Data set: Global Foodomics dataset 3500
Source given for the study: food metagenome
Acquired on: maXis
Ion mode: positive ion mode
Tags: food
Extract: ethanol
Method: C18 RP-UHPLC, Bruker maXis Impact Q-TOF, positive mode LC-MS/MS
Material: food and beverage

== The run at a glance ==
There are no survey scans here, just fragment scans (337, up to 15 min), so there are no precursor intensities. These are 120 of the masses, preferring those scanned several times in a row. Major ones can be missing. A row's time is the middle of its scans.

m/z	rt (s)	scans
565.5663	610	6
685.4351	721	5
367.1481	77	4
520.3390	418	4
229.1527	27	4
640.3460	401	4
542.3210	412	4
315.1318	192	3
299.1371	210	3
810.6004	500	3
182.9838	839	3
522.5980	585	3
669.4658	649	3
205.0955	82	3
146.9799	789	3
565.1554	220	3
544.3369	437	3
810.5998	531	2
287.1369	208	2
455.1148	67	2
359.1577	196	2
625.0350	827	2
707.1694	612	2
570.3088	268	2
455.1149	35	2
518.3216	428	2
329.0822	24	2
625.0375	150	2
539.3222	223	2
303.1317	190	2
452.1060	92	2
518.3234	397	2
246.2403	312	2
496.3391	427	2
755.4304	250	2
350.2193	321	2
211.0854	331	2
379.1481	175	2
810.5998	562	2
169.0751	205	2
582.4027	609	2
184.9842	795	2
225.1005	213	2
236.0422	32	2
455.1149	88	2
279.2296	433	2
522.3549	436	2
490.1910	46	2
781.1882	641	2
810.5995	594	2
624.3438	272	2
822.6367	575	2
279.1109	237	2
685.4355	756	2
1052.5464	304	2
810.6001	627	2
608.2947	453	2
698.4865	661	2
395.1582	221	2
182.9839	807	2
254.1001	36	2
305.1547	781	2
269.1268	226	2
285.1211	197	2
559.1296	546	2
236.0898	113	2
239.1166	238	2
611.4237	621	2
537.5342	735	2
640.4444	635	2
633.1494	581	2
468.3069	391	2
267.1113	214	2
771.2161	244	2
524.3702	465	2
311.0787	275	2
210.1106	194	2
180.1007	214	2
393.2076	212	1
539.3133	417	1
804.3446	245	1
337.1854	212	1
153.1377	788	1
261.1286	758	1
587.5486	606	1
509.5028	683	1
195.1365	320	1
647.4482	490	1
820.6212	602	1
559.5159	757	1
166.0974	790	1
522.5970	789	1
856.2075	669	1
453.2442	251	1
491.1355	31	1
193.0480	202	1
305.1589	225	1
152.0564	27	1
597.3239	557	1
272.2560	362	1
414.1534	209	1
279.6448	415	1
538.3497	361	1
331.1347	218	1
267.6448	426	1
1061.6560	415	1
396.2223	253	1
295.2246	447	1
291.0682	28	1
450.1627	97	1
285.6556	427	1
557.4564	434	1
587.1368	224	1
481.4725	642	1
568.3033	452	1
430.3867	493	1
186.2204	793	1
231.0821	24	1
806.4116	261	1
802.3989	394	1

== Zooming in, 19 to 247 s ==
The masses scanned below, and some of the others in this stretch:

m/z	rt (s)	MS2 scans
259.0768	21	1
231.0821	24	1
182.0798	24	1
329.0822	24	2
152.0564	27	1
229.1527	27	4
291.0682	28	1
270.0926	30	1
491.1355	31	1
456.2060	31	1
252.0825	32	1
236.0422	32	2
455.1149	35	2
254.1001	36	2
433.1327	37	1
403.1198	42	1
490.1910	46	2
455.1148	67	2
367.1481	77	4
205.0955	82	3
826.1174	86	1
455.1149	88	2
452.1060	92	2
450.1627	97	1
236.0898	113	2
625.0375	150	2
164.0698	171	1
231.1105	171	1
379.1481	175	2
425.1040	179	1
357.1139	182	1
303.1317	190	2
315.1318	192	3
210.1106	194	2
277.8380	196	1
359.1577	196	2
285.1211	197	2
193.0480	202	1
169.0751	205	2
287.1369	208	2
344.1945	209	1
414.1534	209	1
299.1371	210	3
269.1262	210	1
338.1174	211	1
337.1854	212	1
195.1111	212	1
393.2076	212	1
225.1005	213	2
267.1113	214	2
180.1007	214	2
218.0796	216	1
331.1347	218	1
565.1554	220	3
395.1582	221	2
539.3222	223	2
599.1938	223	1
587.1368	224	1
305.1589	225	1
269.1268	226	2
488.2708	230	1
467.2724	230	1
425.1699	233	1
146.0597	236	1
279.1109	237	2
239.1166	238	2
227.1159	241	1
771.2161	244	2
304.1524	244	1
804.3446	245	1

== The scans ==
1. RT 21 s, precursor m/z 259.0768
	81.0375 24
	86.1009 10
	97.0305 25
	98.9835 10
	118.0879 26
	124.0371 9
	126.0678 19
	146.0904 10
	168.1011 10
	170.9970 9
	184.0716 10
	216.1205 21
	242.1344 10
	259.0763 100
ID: By mass alone: 118.0879 C5H12NO2+.

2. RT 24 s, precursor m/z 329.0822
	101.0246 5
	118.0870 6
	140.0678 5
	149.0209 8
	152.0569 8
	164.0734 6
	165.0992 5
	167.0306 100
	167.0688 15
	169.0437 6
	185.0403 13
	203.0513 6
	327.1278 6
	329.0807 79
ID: Tentative composition C12H18NaO9+. This ion alone may not settle the call.
Fragment ions: 101.0246 C4H5O3+; 149.0209 C6H6NaO3+ (loss of C6H12O6); 167.0306 C6H8NaO4+ (loss of C6H10O5); 185.0403 C6H10NaO5+ (loss of C6H8O4); 203.0513 C6H12NaO6+ (loss of C6H6O3); 329.0807 precursor

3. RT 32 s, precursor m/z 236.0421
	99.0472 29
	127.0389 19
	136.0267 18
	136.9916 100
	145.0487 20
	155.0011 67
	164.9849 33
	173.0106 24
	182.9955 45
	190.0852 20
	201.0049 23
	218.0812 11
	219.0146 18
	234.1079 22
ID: Losses from the precursor: NH3 to 219.0146, H2O + NH3 to 201.0049. Formula candidates: C6H11N3O5P+, score 0.47; C7H11ClN3O4+, score 0.15.

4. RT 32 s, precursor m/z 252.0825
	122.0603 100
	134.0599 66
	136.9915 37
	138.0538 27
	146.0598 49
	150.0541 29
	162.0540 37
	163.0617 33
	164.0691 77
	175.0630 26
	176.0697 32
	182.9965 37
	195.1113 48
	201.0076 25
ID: Tentative composition C10H15NNaO5+. This ion alone may not settle the call.
Fragment ions: 122.0603 C7H8NO+ (loss of C3H7NaO4); 134.0599 C8H8NO+; 146.0598 C9H8NO+; 163.0617 C6H11O5+ (loss of C4H4NNa)

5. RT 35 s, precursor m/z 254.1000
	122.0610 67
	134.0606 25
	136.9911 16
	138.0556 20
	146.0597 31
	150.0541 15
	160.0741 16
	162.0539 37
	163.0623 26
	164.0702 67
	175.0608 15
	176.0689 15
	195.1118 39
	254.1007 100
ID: Composition C12H16NO5+; not identified further.
Possible structures (probability): O=C(CNc1ccc(O)cc1)C(O)C(O)C(O)CO as [M+H-H2O]+ (in silico), p=5%; O=Cc1ccc2n1CC1(CC(O)C(CO)O1)OC2 as [M+H]+, p=5%; none of these, p=90%
Fragment ions: 122.0610 C7H8NO+ (loss of C5H8O4); 134.0606 C8H8NO+ (loss of C4H8O4); 138.0556 C7H8NO2+ (loss of C5H8O3); 146.0597 C9H8NO+ (loss of C3H8O4); 150.0541 C8H8NO2+ (loss of C4H8O3); 160.0741 C10H10NO+ (loss of C2H6O4); 162.0539 C9H8NO2+ (loss of C3H8O3); 164.0702 C9H10NO2+ (loss of C3H6O3); 175.0608 C7H11O5+ (loss of C5H5N); 176.0689 C10H10NO2+ (loss of C2H6O3); 254.1007 precursor

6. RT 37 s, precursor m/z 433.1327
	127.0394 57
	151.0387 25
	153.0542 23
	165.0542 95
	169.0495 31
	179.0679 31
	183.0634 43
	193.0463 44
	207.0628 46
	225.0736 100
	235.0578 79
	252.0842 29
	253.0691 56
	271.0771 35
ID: Tentative composition C18H25O12+.
Fragment ions: 127.0394 C6H7O3+; 151.0387 C8H7O3+; 153.0542 C8H9O3+; 165.0542 C9H9O3+; 169.0495 C8H9O4+; 183.0634 C9H11O4+; 207.0628 C11H11O4+; 225.0736 C11H13O5+; 235.0578 C12H11O5+ (loss of C6H14O7); 253.0691 C12H13O6+ (loss of C6H12O6)

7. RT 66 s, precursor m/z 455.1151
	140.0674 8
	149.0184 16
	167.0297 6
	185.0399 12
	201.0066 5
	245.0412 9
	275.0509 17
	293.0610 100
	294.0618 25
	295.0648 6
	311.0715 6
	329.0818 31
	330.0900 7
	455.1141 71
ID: Ion C18H24NaO12+, likely [M+Na]+ of C18H24O12; structure open.
Fragment ions: 167.0297 C6H8NaO4+; 245.0412 C11H10NaO5+; 275.0509 C12H12NaO6+ (loss of C6H12O6); 293.0610 C12H14NaO7+ (loss of C6H10O5); 311.0715 C12H16NaO8+ (loss of C6H8O4); 329.0818 C12H18NaO9+ (loss of C6H6O3); 455.1141 precursor

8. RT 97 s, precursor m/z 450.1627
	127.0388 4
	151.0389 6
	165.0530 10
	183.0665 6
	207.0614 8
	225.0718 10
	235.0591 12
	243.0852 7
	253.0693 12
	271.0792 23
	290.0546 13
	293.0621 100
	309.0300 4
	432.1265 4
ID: Composition C18H28NO12+; not identified further.
Fragment ions: 127.0388 C6H7O3+; 151.0389 C8H7O3+; 165.0530 C9H9O3+; 183.0665 C9H11O4+; 235.0591 C12H11O5+; 243.0852 C11H15O6+; 253.0693 C12H13O6+ (loss of C6H15NO6); 271.0792 C12H15O7+ (loss of C6H13NO5)

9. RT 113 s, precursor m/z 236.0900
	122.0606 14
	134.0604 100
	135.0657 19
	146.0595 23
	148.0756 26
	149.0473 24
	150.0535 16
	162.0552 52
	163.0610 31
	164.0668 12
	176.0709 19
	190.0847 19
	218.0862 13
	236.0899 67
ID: Ion C12H14NO4+, likely [M+H]+ of C12H13NO4; structure open.
Fragment ions: 122.0606 C7H8NO+ (loss of C5H6O3); 134.0604 C8H8NO+ (loss of C4H6O3); 146.0595 C9H8NO+ (loss of C3H6O3); 148.0756 C9H10NO+ (loss of C3H4O3); 150.0535 C8H8NO2+ (loss of C4H6O2); 162.0552 C9H8NO2+ (loss of C3H6O2); 176.0709 C10H10NO2+ (loss of C2H4O2); 190.0847 C11H12NO2+ (loss of CH2O2); 236.0899 precursor

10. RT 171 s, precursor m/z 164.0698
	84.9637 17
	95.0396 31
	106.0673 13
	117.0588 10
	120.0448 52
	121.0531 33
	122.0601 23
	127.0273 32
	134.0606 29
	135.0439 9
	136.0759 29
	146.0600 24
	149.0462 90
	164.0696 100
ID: Ion C9H10NO2+, likely [M+H]+ of C9H9NO2; structure open.
Fragment ions: 120.0448 C7H6NO+ (loss of C2H4O); 122.0601 C7H8NO+ (loss of C2H2O); 134.0606 C8H8NO+ (loss of CH2O); 135.0439 C8H7O2+ (loss of CH3N); 136.0759 C8H10NO+ (loss of CO); 146.0600 C9H8NO+ (loss of H2O); 164.0696 precursor

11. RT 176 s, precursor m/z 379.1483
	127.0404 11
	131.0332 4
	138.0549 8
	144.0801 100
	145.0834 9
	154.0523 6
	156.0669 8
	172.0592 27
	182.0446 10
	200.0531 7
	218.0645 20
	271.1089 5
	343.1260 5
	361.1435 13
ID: Ion C18H23N2O7+, likely [M+H]+ of C18H22N2O7; structure open.
Fragment ions: 127.0404 C6H7O3+; 131.0332 C5H7O4+; 138.0549 C7H8NO2+; 144.0801 C10H10N+; 156.0669 C7H10NO3+; 172.0592 C7H10NO4+; 182.0446 C8H8NO4+ (loss of C10H15NO3); 200.0531 C8H10NO5+ (loss of C10H13NO2); 218.0645 C8H12NO6+ (loss of C10H11NO); 271.1089 C15H15N2O3+ (loss of C3H8O4); 343.1260 C18H19N2O5+ (loss of 2 H2O); 361.1435 C18H21N2O6+ (loss of H2O)

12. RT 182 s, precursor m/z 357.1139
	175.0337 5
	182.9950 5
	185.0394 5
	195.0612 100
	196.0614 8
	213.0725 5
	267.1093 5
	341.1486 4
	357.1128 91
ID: Ion C14H22NaO9+, likely [M+Na]+ of C14H22O9; structure open.
Fragment ions: 195.0612 C8H12NaO4+ (loss of C6H10O5); 213.0725 C8H14NaO5+ (loss of C6H8O4); 267.1093 C10H19O8+ (loss of C4H3NaO); 357.1128 precursor

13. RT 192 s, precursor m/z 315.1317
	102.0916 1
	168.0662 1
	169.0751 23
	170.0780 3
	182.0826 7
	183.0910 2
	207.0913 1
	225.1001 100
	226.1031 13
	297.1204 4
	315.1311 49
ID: C18H17F2N2O+ fits the precursor's mass; [M+H]+ of C18H16F2N2O. Structure not assigned.
Fragment ions: 225.1001 C14H13N2O+ (loss of C4H4F2); 315.1311 precursor

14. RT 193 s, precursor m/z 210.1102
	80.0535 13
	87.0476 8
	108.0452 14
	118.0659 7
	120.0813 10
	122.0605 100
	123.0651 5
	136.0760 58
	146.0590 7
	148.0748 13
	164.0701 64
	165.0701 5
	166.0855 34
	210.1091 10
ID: Ion C11H16NO3+, likely [M+H]+ of C11H15NO3; structure open.
Fragment ions: 108.0452 C6H6NO+ (loss of C5H10O2); 118.0659 C8H8N+ (loss of C3H8O3); 120.0813 C8H10N+ (loss of C3H6O3); 122.0605 C7H8NO+ (loss of C4H8O2); 136.0760 C8H10NO+ (loss of C3H6O2); 146.0590 C9H8NO+; 148.0748 C9H10NO+ (loss of C2H6O2); 164.0701 C9H10NO2+ (loss of C2H6O); 166.0855 C9H12NO2+ (loss of C2H4O)

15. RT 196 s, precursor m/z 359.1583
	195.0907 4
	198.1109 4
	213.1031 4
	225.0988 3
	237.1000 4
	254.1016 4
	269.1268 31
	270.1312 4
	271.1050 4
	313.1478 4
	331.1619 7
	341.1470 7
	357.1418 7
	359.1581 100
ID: Losses from the precursor: H2O to 341.1470, CO to 331.1619, C6H10O4 to 213.1031.

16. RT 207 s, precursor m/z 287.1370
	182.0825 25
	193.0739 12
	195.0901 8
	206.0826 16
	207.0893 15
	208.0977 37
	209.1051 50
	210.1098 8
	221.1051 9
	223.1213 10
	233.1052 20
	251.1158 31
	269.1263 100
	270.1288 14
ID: Ion C16H19N2O3+, likely [M+H]+ of C16H18N2O3; structure open. Likely class: Harmala alkaloids.
Possible structures for C16H18N2O3 [M+H]+ (probability): 5-(9H-pyrido[3,4-b]indol-1-yl)pentane-1,2,5-triol, OCC(O)CCC(O)c1nccc2c1[nH]c1ccccc12 (in silico), p=7%; CC(C(O)CO)C(O)c1nccc2c1[nH]c1ccccc12 (in silico), p=5%; OCC(O)C(O)CCc1nccc2c1[nH]c1ccccc12 (in silico), p=3%; none of these, p=85%
Fragment ions: 182.0825 C9H12NO3+ (loss of C7H7N); 195.0901 C13H11N2+ (loss of C3H8O3); 206.0826 C11H12NO3+ (loss of C5H7N); 208.0977 C11H14NO3+ (loss of C5H5N); 223.1213 C15H15N2+ (loss of CH2O2 + H2O); 251.1158 C16H15N2O+ (loss of 2 H2O); 269.1263 C16H17N2O2+ (loss of H2O)

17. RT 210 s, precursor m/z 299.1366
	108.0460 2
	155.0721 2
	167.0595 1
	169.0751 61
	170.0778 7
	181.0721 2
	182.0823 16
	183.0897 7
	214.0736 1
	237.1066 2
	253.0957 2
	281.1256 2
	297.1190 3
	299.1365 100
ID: Formula candidates: C10H24N2O6P+, score 0.11.

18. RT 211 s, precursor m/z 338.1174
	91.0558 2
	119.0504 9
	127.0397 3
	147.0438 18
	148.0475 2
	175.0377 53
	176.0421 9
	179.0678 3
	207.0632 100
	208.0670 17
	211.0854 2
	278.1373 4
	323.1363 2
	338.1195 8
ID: Formula candidates: C15H20N3O4S+, score 0.11.

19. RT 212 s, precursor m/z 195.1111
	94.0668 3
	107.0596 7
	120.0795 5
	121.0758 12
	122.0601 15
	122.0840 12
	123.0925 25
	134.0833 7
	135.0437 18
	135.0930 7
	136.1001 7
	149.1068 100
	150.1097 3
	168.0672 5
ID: Ion C10H15N2O2+, likely [M+H]+ of C10H14N2O2; structure open. Likely class: Diazines.
Possible structures for C10H14N2O2 [M+H]+ (probability): 4-(5,6-dimethylpyrazin-2-yl)butanoic acid, Cc1ncc(CCCC(=O)O)nc1C, p=10%; Cc1cnc(C)c(CCCC(=O)O)n1 (in silico), p=7%; Cc1cnc(CCCC(=O)O)c(C)n1 (in silico), p=4%; none of these, p=79%
Fragment ions: 107.0596 C6H7N2+ (loss of C4H8O2); 120.0795 C8H10N+ (loss of C2H5NO2); 121.0758 C7H9N2+ (loss of C3H6O2); 122.0601 C7H8NO+ (loss of C3H7NO); 123.0925 C7H11N2+ (loss of C3H4O2); 135.0437 C8H7O2+ (loss of C2H8N2); 135.0930 C8H11N2+ (loss of C2H4O2); 149.1068 C9H13N2+ (loss of CH2O2)

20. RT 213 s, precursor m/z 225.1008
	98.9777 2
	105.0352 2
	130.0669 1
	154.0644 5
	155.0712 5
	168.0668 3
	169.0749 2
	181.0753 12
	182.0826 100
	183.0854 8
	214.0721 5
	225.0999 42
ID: Composition C14H13N2O+; not identified further.
Fragment ions: 154.0644 C11H8N+ (loss of C3H5NO); 181.0753 C12H9N2+ (loss of C2H4O); 225.0999 precursor

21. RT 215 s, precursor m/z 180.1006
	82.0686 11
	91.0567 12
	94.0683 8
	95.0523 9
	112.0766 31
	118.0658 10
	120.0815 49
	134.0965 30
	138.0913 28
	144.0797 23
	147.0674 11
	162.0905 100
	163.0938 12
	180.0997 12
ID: Ion C10H14NO2+, likely [M+H]+ of C10H13NO2; structure open.
Fragment ions: 112.0766 C6H10NO+ (loss of C4H4O); 118.0658 C8H8N+ (loss of C2H6O2); 120.0815 C8H10N+ (loss of C2H4O2); 134.0965 C9H12N+ (loss of CH2O2); 138.0913 C8H12NO+ (loss of C2H2O); 144.0797 C10H10N+ (loss of 2 H2O); 162.0905 C10H12NO+ (loss of H2O); 180.0997 precursor

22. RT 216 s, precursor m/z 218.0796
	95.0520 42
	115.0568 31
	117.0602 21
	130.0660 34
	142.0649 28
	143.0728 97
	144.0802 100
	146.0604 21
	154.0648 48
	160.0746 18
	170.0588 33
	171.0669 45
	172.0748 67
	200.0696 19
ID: Ion C12H12NO3+, likely [M+H]+ of C12H11NO3; structure open.
Fragment ions: 130.0660 C9H8N+ (loss of C3H4O3); 142.0649 C10H8N+ (loss of C2H4O3); 144.0802 C10H10N+ (loss of C2H2O3); 146.0604 C9H8NO+ (loss of C3H4O2); 154.0648 C11H8N+ (loss of CH2O2 + H2O); 160.0746 C10H10NO+ (loss of C2H2O2); 170.0588 C11H8NO+ (loss of CH4O2); 172.0748 C11H10NO+ (loss of CH2O2); 200.0696 C12H10NO2+ (loss of H2O)

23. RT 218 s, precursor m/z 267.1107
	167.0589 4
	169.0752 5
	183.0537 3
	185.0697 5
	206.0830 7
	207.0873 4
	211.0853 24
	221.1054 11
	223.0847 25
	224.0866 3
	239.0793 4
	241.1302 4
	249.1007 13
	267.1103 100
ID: Ion C16H15N2O2+, likely [M+H]+ of C16H14N2O2; structure open.
Possible structures for C16H14N2O2 [M+H]+ (probability): O=CCCCC(=O)c1nccc2c1[nH]c1ccccc12 (in silico), p=11%; CC(=O)CCC(=O)c1nccc2c1[nH]c1ccccc12 (in silico), p=5%; none of these, p=84%
Fragment ions: 167.0589 C11H7N2+ (loss of C5H8O2); 169.0752 C11H9N2+ (loss of C5H6O2); 183.0537 C11H7N2O+ (loss of C5H8O); 185.0697 C11H9N2O+ (loss of C5H6O); 211.0853 C13H11N2O+ (loss of C3H4O); 221.1054 C15H13N2+ (loss of CH2O2); 223.0847 C14H11N2O+ (loss of C2H4O); 239.0793 C14H11N2O2+ (loss of C2H4); 249.1007 C16H13N2O+ (loss of H2O); 267.1103 precursor

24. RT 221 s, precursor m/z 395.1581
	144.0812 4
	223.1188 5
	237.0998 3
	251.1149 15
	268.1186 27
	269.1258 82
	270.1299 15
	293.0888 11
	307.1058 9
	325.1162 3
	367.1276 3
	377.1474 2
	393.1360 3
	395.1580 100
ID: Tentative composition C17H23N4O7+. This ion alone may not settle the call.
Fragment ions: 144.0812 C10H10N+; 268.1186 C13H18NO5+ (loss of C4H5N3O2); 293.0888 C12H13N4O5+ (loss of C5H10O2); 307.1058 C13H15N4O5+ (loss of C4H8O2); 395.1580 precursor

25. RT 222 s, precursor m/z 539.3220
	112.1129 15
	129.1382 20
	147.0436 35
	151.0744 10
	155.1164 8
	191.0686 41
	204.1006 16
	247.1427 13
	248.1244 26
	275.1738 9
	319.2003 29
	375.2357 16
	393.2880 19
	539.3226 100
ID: Ion C30H43N4O5+, likely [M+H]+ of C30H42N4O5; structure open.
Possible structures for C30H42N4O5 [M+H]+ (probability): COc1ccc(C=CC(=O)N2CCCCNCCCNC(c3ccc(O)cc3)CC(=O)NCCC2)cc1OC (in silico), p=13%; none of these, p=87%
Fragment ions: 112.1129 C7H14N+; 129.1382 C7H17N2+; 147.0436 C9H7O2+; 151.0744 C9H11O2+; 155.1164 C8H15N2O+; 248.1244 C9H18N3O5+; 539.3226 precursor

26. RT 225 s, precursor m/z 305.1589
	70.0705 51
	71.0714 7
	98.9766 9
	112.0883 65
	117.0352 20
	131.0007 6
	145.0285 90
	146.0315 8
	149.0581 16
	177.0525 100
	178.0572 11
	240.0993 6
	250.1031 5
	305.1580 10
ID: Ion C15H21N4O3+, likely [M+H]+ of C15H20N4O3; structure open. Likely class: Cinnamic acids and derivatives.
Possible structures for C15H20N4O3 [M+H]+ (probability): COc1cc(C=CC(=O)NC2CCCN2C(=N)N)ccc1O (in silico), p=17%; COc1ccc(C=CC(=O)NC2CCCN2C(=N)N)cc1O, p=6%; none of these, p=77%
Fragment ions: 117.0352 C8H5O+ (loss of C7H16N4O2); 145.0285 C9H5O2+ (loss of C6H16N4O); 305.1580 precursor

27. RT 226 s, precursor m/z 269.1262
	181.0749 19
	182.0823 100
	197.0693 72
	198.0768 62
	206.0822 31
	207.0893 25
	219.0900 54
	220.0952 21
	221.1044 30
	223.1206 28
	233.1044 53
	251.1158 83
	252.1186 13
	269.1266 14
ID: Tentatively 5-(9H-pyrido[3,4-b]indol-1-yl)pent-2-ene-1,5-diol, OCC=CCC(O)c1nccc2c1[nH]c1ccccc12 or a related isomer (C16H16N2O2, [M+H]+). Likely class: Harmala alkaloids.
Possible structures for C16H16N2O2 [M+H]+ (probability): 5-(9H-pyrido[3,4-b]indol-1-yl)pent-2-ene-1,5-diol, OCC=CCC(O)c1nccc2c1[nH]c1ccccc12, p=40%; [(2R,5S)-5-(9H-pyrido[3,4-b]indol-1-yl)oxolan-2-yl]methanol, OCC1CCC(c2nccc3c2[nH]c2ccccc23)O1, p=8%; C=C(CO)CC(O)c1nccc2c1[nH]c1ccccc12 (in silico), p=4%; none of these, p=48%
Fragment ions: 181.0749 C12H9N2+ (loss of C4H8O2); 197.0693 C12H9N2O+ (loss of C4H8O); 207.0893 C14H11N2+ (loss of C2H6O2); 219.0900 C15H11N2+; 223.1206 C15H15N2+ (loss of CH2O2); 251.1158 C16H15N2O+ (loss of H2O); 269.1266 precursor

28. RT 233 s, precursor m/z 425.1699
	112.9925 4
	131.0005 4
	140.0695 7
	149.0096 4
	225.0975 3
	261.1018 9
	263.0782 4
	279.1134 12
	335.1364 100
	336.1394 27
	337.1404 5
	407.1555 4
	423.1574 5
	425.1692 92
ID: Losses from the precursor: C6H10O4 to 279.1134. Formula candidates: C15H29N4O8S+, score 0.17.

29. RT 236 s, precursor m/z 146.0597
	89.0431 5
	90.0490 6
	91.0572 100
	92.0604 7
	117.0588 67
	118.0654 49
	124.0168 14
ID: [M+H]+ of Indole-3-carboxaldehyde (C9H7NO); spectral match. O=Cc1c[nH]c2ccccc12 Could also be Indole-4-carboxaldehyde (O=Cc1cccc2[nH]ccc12). (Organoheterocyclic compounds / Indoles and derivatives).
Fragment ions: 118.0654 C8H8N+ (loss of CO)

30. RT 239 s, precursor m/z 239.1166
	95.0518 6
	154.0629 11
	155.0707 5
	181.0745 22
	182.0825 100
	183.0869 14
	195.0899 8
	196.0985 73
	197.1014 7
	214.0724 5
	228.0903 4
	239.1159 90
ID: Tentatively 4-(5H-pyrido[4,3-b]indol-7-yl)butan-2-one, CC(=O)CCc1ccc2c(c1)[nH]c1ccncc12 (C15H14N2O, [M+H]+). Likely class: Indoles and derivatives.
Possible structures for C15H14N2O [M+H]+ (probability): 4-(5H-pyrido[4,3-b]indol-7-yl)butan-2-one, CC(=O)CCc1ccc2c(c1)[nH]c1ccncc12, p=55%; none of these, p=45%
Fragment ions: 181.0745 C12H9N2+ (loss of C3H6O); 195.0899 C13H11N2+ (loss of C2H4O); 239.1159 precursor

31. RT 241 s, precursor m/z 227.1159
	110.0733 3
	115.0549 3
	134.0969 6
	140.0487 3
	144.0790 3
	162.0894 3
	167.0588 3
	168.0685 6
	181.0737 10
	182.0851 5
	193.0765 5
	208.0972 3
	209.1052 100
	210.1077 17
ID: Composition C14H15N2O+; not identified further.
Fragment ions: 134.0969 C9H12N+ (loss of C5H3NO); 193.0765 C13H9N2+; 209.1052 C14H13N2+ (loss of H2O)

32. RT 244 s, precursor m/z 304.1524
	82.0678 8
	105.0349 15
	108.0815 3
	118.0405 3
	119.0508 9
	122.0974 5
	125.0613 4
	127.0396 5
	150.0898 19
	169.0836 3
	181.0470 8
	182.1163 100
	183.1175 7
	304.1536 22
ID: Neutral formula C17H21NO4 ([M+H]+); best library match Cocaine, SMILES COC(=O)C1C(OC(=O)c2ccccc2)CC2CCC1N2C. Compound class: Benzene and substituted derivatives.
Fragment ions: 105.0349 C7H5O+ benzoyl; 108.0815 C7H10N+ (loss of C10H12O4); 119.0508 C8H7O+ (loss of C9H15NO3); 122.0974 C8H12N+ (loss of C9H10O4); 150.0898 C9H12NO+ (loss of C8H10O3); 182.1163 C10H16NO2+ (*C1CC2CCC(C1C(=O)OC)N2C); 304.1536 precursor

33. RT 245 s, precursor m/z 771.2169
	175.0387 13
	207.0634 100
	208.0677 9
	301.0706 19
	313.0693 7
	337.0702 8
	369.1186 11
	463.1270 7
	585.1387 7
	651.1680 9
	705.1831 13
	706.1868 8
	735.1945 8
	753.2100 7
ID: Composition C37H39O18+; not identified further.
Fragment ions: 175.0387 C10H7O3+; 207.0634 C11H11O4+; 301.0706 C16H13O6+; 313.0693 C17H13O6+; 337.0702 C19H13O6+; 369.1186 C17H21O9+; 585.1387 C25H29O16+ (loss of C12H10O2); 651.1680 C33H31O14+ (loss of C4H8O4); 705.1831 C36H33O15+; 735.1945 C37H35O16+ (loss of 2 H2O); 753.2100 C37H37O17+ (loss of H2O)

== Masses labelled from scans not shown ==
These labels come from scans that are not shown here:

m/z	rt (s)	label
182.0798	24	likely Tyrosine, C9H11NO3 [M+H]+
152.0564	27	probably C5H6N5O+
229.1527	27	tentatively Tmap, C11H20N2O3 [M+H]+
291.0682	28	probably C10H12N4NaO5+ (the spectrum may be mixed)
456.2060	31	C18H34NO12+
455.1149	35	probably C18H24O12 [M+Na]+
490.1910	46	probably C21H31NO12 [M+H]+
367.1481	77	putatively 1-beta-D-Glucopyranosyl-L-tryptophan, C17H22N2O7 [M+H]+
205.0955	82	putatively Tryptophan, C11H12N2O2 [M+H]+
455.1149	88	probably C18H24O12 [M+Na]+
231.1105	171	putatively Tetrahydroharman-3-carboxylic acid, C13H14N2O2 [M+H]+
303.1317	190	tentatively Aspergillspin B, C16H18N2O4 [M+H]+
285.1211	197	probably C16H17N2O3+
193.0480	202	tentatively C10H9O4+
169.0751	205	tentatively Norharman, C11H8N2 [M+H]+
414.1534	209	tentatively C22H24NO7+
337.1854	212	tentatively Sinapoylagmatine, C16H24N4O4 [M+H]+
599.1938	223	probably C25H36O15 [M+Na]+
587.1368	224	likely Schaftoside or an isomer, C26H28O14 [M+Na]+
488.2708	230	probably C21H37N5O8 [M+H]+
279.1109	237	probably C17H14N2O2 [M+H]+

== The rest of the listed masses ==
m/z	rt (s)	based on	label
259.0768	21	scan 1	unknown
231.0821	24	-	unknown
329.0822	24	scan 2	tentatively C12H18NaO9+
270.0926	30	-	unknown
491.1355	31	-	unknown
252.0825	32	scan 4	tentatively C10H15NNaO5+
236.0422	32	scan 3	unknown
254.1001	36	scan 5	C12H16NO5+
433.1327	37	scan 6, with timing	probably [M+H]+ of the molecule that gives 455.1149 (C18H24O12)
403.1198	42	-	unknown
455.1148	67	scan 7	probably C18H24O12 [M+Na]+
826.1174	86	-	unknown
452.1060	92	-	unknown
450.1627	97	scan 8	C18H28NO12+
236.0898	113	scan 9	probably C12H13NO4 [M+H]+
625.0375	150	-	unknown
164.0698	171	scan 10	probably C9H9NO2 [M+H]+
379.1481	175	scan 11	probably C18H22N2O7 [M+H]+
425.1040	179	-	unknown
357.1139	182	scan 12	probably C14H22O9 [M+Na]+
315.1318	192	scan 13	probably C18H16F2N2O [M+H]+
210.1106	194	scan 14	probably C11H15NO3 [M+H]+
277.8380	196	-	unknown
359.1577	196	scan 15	unknown
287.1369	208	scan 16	probably C16H18N2O3 [M+H]+
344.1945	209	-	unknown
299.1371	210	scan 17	unknown
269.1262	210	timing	probably [M+H-H2O]+ of the molecule that gives 287.1369 (C16H18N2O3)
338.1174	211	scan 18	unknown
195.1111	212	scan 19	probably C10H14N2O2 [M+H]+
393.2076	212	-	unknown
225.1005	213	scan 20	C14H13N2O+
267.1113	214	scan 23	probably C16H14N2O2 [M+H]+
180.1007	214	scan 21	probably C10H13NO2 [M+H]+
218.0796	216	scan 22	probably C12H11NO3 [M+H]+
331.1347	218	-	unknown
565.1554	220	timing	probably [M+H]+ of the molecule that gives 587.1368 (likely Schaftoside or an isomer)
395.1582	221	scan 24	tentatively C17H23N4O7+
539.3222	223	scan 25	probably C30H42N4O5 [M+H]+
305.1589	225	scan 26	probably C15H20N4O3 [M+H]+
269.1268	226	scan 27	tentatively 5-(9H-pyrido[3,4-b]indol-1-yl)pent-2-ene-1,5-diol or an isomer, C16H16N2O2 [M+H]+
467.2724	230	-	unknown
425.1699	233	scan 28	unknown
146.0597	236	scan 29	putatively Indole-3-carboxaldehyde or an isomer, C9H7NO [M+H]+
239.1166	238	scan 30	tentatively 4-(5H-pyrido[4,3-b]indol-7-yl)butan-2-one, C15H14N2O [M+H]+
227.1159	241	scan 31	C14H15N2O+
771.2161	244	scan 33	C37H39O18+
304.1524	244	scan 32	putatively Cocaine, C17H21NO4 [M+H]+
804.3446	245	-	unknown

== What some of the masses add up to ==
- At 35 s, 2 masses probably come from one molecule, C18H24O12: 455.1149 [M+Na]+ and 433.1327 [M+H]+.
- At 208 s, 2 masses probably come from one molecule, C16H18N2O3: 287.1369 [M+H]+ and 269.1262 [M+H-H2O]+.
- At 224 s, 2 masses probably come from one molecule, likely Schaftoside or an isomer (C26H28O14): 587.1368 [M+Na]+ and 565.1554 [M+H]+.